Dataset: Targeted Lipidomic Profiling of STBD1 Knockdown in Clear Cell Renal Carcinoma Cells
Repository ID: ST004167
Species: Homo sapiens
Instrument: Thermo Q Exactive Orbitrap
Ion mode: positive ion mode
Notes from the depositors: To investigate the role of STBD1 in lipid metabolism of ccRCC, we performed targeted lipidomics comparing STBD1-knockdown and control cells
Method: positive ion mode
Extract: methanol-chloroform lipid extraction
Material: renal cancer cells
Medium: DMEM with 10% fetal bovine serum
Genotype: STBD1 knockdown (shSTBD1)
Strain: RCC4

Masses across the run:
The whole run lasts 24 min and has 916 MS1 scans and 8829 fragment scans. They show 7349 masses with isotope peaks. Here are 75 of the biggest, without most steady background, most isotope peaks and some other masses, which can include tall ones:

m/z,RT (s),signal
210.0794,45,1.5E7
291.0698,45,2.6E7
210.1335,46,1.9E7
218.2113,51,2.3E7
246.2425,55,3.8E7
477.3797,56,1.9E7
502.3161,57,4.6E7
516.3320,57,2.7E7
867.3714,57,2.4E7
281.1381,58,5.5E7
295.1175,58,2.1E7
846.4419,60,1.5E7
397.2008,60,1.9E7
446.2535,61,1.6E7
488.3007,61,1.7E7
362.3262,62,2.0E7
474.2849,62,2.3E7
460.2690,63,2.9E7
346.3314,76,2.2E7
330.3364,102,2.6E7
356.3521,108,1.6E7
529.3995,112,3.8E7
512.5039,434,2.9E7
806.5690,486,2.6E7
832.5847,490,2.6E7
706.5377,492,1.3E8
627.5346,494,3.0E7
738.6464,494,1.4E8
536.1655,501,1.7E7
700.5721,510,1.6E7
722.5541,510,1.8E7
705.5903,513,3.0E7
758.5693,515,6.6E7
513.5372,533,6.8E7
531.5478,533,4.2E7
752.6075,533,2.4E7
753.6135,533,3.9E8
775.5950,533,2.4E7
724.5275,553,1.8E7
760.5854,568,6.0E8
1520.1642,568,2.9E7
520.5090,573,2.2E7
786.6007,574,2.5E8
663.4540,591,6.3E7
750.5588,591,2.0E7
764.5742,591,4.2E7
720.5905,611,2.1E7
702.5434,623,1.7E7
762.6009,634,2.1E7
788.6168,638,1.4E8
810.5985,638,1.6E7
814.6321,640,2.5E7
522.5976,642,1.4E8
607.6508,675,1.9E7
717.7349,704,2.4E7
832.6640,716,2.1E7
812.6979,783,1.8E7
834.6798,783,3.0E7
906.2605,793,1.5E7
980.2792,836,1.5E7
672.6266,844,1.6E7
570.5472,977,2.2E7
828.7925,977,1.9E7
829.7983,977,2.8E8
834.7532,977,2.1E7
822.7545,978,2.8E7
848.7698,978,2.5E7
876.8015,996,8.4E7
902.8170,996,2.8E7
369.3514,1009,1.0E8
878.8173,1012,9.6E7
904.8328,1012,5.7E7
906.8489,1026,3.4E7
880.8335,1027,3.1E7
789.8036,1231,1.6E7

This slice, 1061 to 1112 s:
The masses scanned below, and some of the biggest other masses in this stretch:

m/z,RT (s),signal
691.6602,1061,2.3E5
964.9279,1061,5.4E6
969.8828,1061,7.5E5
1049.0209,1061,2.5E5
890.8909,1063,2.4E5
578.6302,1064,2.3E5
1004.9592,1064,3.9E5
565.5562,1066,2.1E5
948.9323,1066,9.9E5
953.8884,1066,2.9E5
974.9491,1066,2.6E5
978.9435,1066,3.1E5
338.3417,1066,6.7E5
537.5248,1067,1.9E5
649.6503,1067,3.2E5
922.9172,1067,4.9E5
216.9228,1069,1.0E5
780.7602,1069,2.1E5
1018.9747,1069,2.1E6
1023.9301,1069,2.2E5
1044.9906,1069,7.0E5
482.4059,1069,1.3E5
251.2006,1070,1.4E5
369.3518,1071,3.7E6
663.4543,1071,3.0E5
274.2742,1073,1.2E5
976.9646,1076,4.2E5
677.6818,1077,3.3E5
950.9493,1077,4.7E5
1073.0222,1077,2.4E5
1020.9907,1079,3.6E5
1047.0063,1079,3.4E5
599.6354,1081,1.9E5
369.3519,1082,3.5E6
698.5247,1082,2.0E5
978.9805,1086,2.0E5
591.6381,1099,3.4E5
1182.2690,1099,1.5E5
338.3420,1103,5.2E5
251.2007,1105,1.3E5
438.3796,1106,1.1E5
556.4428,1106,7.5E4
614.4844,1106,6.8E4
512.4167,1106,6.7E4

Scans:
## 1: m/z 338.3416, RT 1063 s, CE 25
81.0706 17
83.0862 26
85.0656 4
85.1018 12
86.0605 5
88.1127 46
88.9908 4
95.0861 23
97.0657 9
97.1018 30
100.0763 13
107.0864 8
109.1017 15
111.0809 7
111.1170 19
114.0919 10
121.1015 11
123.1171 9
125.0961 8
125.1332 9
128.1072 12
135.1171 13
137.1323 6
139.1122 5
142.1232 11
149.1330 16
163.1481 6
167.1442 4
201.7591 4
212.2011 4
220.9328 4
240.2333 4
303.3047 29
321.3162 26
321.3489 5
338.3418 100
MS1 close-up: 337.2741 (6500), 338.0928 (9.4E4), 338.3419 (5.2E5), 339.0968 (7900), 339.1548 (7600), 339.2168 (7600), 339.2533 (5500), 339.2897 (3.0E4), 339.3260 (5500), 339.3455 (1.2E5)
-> Neutral losses: NH3 to 321.3162, H2O + NH3 to 303.3047. Assigned product ions: 321.3162 C22H41O+, 111.1170 C8H15+, 97.1018 C7H13+, 95.0861 C7H11+, 88.1127 C5H14N+, 83.0862 C6H11+. Likely formula C22H43NO ([M+H]+, ion C22H44NO+). Likely class: Fatty Acyls.

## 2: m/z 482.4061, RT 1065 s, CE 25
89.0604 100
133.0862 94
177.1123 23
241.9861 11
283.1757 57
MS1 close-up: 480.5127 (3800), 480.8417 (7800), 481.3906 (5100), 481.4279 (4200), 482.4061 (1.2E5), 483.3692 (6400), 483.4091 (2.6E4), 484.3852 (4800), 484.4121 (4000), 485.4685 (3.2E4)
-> [M+NH4]+ of C25H52O7; a weak lead is CCCCCCCCCCCCCOCCOCCOCCOCCOCCOCCO or something close to it. Likely class: Organooxygen compounds.
Possible structures for C25H52O7 [M+NH4]+ (probability): CCCCCCCCCCCCCOCCOCCOCCOCCOCCOCCO (0.32); none of these (0.68)

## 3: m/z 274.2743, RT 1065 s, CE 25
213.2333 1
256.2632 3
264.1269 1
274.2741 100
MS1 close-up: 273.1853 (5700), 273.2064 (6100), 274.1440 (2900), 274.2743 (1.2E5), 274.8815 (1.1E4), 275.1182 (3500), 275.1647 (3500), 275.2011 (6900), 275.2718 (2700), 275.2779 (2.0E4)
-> Tentative composition C16H36NO2+.

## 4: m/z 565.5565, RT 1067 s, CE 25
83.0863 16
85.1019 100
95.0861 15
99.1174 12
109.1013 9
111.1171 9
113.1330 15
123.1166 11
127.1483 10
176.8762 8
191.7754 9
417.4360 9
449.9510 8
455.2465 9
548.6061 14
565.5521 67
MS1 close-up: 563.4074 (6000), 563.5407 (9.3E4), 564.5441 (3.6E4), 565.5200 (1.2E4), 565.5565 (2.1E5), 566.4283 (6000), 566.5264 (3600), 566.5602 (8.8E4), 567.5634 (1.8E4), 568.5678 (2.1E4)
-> Candidate ion formulas, none certain: C37H73O3+ 0.77. Top candidate: [M+H]+ of C37H72O3. Under C37H73O3+: fragment formulas: 113.1330 C8H17+, 85.1019 C6H13+, 83.0863 C6H11+.

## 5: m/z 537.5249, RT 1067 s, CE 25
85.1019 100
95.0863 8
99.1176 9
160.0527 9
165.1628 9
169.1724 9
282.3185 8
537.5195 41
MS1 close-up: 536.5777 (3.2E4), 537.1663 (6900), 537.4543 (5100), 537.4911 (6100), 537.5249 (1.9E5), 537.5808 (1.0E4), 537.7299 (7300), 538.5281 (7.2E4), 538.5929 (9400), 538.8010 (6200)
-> Tentative composition C35H69O3+. A better scan would help confirm this.

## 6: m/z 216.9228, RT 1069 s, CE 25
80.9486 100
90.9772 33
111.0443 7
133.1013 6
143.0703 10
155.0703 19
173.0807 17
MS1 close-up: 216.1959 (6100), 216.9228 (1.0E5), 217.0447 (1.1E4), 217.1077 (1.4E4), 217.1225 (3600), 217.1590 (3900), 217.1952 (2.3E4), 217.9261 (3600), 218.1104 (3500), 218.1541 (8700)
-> Likely salt cluster ion: C2H2O4ClNa4+.

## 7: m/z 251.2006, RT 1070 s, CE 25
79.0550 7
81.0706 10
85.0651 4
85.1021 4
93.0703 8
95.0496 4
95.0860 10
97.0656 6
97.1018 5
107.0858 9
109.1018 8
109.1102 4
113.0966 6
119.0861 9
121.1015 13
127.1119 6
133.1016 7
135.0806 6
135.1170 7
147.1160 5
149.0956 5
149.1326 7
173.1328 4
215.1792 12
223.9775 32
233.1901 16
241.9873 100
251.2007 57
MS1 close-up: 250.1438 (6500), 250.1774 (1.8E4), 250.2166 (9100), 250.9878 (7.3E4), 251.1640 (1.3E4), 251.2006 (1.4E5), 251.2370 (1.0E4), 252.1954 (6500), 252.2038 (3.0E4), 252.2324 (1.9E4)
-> Neutral losses: H2O to 233.1901. Ion formula C16H27O2+; adduct and structure open.

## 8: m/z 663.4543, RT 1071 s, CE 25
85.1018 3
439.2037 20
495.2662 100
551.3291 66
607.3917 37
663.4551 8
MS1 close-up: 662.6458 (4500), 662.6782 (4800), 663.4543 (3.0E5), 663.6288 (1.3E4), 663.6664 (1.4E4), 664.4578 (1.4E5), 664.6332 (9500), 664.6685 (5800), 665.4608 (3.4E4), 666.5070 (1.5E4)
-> [M+H]+ of C42H63O4P, probably Tris(2,4-di-tert-butylphenyl)phosphate, CC(C)(C)c1ccc(OP(=O)(Oc2ccc(C(C)(C)C)cc2C(C)(C)C)Oc2ccc(C(C)(C)C)cc2C(C)(C)C)c(C(C)(C)C)c1.

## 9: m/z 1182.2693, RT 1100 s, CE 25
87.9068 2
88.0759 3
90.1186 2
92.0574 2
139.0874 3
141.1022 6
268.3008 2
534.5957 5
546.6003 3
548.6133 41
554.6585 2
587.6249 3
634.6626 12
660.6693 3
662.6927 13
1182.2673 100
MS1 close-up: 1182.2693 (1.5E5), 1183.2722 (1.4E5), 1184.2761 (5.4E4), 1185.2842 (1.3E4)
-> Low-mass fragments fit 139.0874 C7H11N2O+, 88.0759 C4H10NO+.

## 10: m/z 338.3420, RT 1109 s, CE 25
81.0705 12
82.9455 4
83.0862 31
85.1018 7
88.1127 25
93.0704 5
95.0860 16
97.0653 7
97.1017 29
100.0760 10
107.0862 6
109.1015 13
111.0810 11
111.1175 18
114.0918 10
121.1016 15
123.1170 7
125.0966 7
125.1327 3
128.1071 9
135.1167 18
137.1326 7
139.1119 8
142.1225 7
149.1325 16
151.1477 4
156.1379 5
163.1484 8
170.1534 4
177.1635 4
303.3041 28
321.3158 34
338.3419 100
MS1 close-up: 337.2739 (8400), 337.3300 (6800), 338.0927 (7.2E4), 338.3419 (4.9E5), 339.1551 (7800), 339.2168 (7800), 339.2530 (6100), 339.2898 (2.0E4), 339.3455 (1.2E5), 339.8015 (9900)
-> Neutral losses: NH3 to 321.3158. Assigned ions: 135.1167 C10H15+, 97.1017 C7H13+, 88.1127 C5H14N+, 83.0862 C6H11+. Ion formula C22H44NO+; adduct and structure open. Likely class: Fatty Acyls.

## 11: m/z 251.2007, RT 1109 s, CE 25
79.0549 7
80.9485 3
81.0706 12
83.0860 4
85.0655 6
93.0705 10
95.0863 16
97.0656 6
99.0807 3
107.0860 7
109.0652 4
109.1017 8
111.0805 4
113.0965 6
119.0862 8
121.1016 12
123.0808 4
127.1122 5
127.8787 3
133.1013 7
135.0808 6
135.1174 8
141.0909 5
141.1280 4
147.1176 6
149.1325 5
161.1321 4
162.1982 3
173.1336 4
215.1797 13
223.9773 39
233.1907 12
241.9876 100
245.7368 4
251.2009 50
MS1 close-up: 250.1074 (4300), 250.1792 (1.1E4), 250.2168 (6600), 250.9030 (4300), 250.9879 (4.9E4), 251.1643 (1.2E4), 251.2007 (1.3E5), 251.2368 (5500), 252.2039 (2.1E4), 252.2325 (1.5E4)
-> Neutral losses: H2O to 233.1907, 2 H2O to 215.1797. Fragments: 215.1797 C16H23+, 121.1016 C9H13+, 95.0863 C7H11+. Ion formula C16H27O2+; adduct and structure open.

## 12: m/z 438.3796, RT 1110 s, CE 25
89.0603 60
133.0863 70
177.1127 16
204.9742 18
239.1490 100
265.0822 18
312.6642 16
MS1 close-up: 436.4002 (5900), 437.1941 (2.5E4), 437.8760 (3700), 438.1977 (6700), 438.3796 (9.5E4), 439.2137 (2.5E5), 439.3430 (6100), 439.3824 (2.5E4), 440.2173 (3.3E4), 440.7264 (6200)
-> Likely formula C23H48O6 ([M+NH4]+, ion C23H52NO6+).

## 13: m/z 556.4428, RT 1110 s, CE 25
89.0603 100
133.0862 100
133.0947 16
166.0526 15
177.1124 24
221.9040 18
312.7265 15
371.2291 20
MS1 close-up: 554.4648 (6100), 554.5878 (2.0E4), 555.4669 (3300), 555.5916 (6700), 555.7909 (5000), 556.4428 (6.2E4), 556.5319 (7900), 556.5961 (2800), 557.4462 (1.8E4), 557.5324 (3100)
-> Assigned product ions: 371.2291 C16H35O9+, 177.1124 C8H17O4+, 133.0862 C6H13O3+, 89.0603 C4H9O2+. [M+NH4]+ of C28H58O9; probably Octaethylene glycol monododecyl ether, CCCCCCCCCCCCOCCOCCOCCOCCOCCOCCOCCOCCO or a near isomer. Likely class: Organooxygen compounds.

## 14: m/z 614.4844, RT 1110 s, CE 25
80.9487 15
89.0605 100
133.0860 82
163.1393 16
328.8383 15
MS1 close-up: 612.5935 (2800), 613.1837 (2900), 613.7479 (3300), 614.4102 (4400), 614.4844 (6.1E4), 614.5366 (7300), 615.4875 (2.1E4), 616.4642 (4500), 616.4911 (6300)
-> Peaks explained: 133.0860 C6H13O3+, 89.0605 C4H9O2+. [M+NH4]+ of C31H64O10; a weak lead is CCCCCCCCCCCCCOCCOCCOCCOCCOCCOCCOCCOCCOCCO or something close to it.
Possible structures for C31H64O10 [M+NH4]+ (probability): CCCCCCCCCCCCCOCCOCCOCCOCCOCCOCCOCCOCCOCCO (0.35); CCCCCCCOCCOCCOCCOCCOCCOCCOCCOCCOCCOCCCCCC (0.03); none of these (0.62)

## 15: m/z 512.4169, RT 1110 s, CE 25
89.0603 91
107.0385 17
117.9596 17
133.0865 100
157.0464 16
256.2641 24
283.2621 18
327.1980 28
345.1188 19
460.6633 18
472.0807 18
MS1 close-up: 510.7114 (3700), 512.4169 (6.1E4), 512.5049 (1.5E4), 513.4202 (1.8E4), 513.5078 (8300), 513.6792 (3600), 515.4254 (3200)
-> Ion formula C26H58NO8+; adduct and structure open. Likely class: Organooxygen compounds. A better scan would help confirm this.

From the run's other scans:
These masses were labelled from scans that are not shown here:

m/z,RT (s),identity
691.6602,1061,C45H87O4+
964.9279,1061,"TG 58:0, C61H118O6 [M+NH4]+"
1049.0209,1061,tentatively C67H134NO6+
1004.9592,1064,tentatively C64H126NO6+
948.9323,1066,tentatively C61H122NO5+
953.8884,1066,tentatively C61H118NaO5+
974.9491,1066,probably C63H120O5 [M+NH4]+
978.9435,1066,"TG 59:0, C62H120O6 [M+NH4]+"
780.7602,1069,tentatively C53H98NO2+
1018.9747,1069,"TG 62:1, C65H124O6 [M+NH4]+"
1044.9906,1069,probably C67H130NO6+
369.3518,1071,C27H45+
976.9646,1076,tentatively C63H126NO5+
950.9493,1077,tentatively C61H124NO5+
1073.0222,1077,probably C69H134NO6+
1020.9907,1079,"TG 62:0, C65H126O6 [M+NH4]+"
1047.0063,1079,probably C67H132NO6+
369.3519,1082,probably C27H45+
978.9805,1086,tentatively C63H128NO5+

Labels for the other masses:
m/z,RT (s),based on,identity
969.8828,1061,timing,probably [M+Na]+ of the molecule that gives 964.9279 (TG 58:0)
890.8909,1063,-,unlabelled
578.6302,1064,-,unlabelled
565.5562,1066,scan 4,unlabelled
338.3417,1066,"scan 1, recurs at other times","probably C22H43NO [M+H]+ (perhaps background, or a peak's tail)"
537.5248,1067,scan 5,tentatively C35H69O3+
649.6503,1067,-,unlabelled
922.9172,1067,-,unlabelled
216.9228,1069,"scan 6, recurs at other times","probably a salt cluster ion (perhaps background, or a peak's tail)"
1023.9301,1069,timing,probably [M+Na]+ of the molecule that gives 1018.9747 (TG 62:1)
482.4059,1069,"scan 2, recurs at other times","tentatively CCCCCCCCCCCCCOCCOCCOCCOCCOCCOCCO or an isomer, C25H52O7 [M+NH4]+, usually a lab contaminant (perhaps background, or a peak's tail)"
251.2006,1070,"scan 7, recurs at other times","probably C16H27O2+ (perhaps background, or a peak's tail)"
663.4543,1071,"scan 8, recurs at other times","likely Tris(2,4-di-tert-butylphenyl)phosphate, C42H63O4P [M+H]+, usually a lab contaminant (perhaps background, or a peak's tail)"
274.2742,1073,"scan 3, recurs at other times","tentatively C16H36NO2+ (perhaps background, or a peak's tail)"
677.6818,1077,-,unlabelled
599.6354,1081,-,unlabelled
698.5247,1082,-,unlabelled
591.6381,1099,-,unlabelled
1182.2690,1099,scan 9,unlabelled
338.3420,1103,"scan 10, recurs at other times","C22H44NO+ (perhaps background, or a peak's tail)"
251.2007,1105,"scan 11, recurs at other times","probably C16H27O2+ (perhaps background, or a peak's tail)"
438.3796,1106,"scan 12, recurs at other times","probably C23H48O6 [M+NH4]+ (perhaps background, or a peak's tail)"
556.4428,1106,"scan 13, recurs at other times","likely Octaethylene glycol monododecyl ether or an isomer, C28H58O9 [M+NH4]+, usually a lab contaminant (perhaps background, or a peak's tail)"
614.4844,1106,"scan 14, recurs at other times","tentatively CCCCCCCCCCCCCOCCOCCOCCOCCOCCOCCOCCOCCOCCO or an isomer, C31H64O10 [M+NH4]+, usually a lab contaminant (perhaps background, or a peak's tail)"
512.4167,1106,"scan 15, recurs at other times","probably C26H58NO8+ (perhaps background, or a peak's tail)"

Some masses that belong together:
- At 1061 s, 2 masses probably come from one molecule, TG 58:0 (C61H118O6): 964.9279 [M+NH4]+ and 969.8828 [M+Na]+.
- At 1069 s, 2 masses probably come from one molecule, TG 62:1 (C65H124O6): 1018.9747 [M+NH4]+ and 1023.9301 [M+Na]+.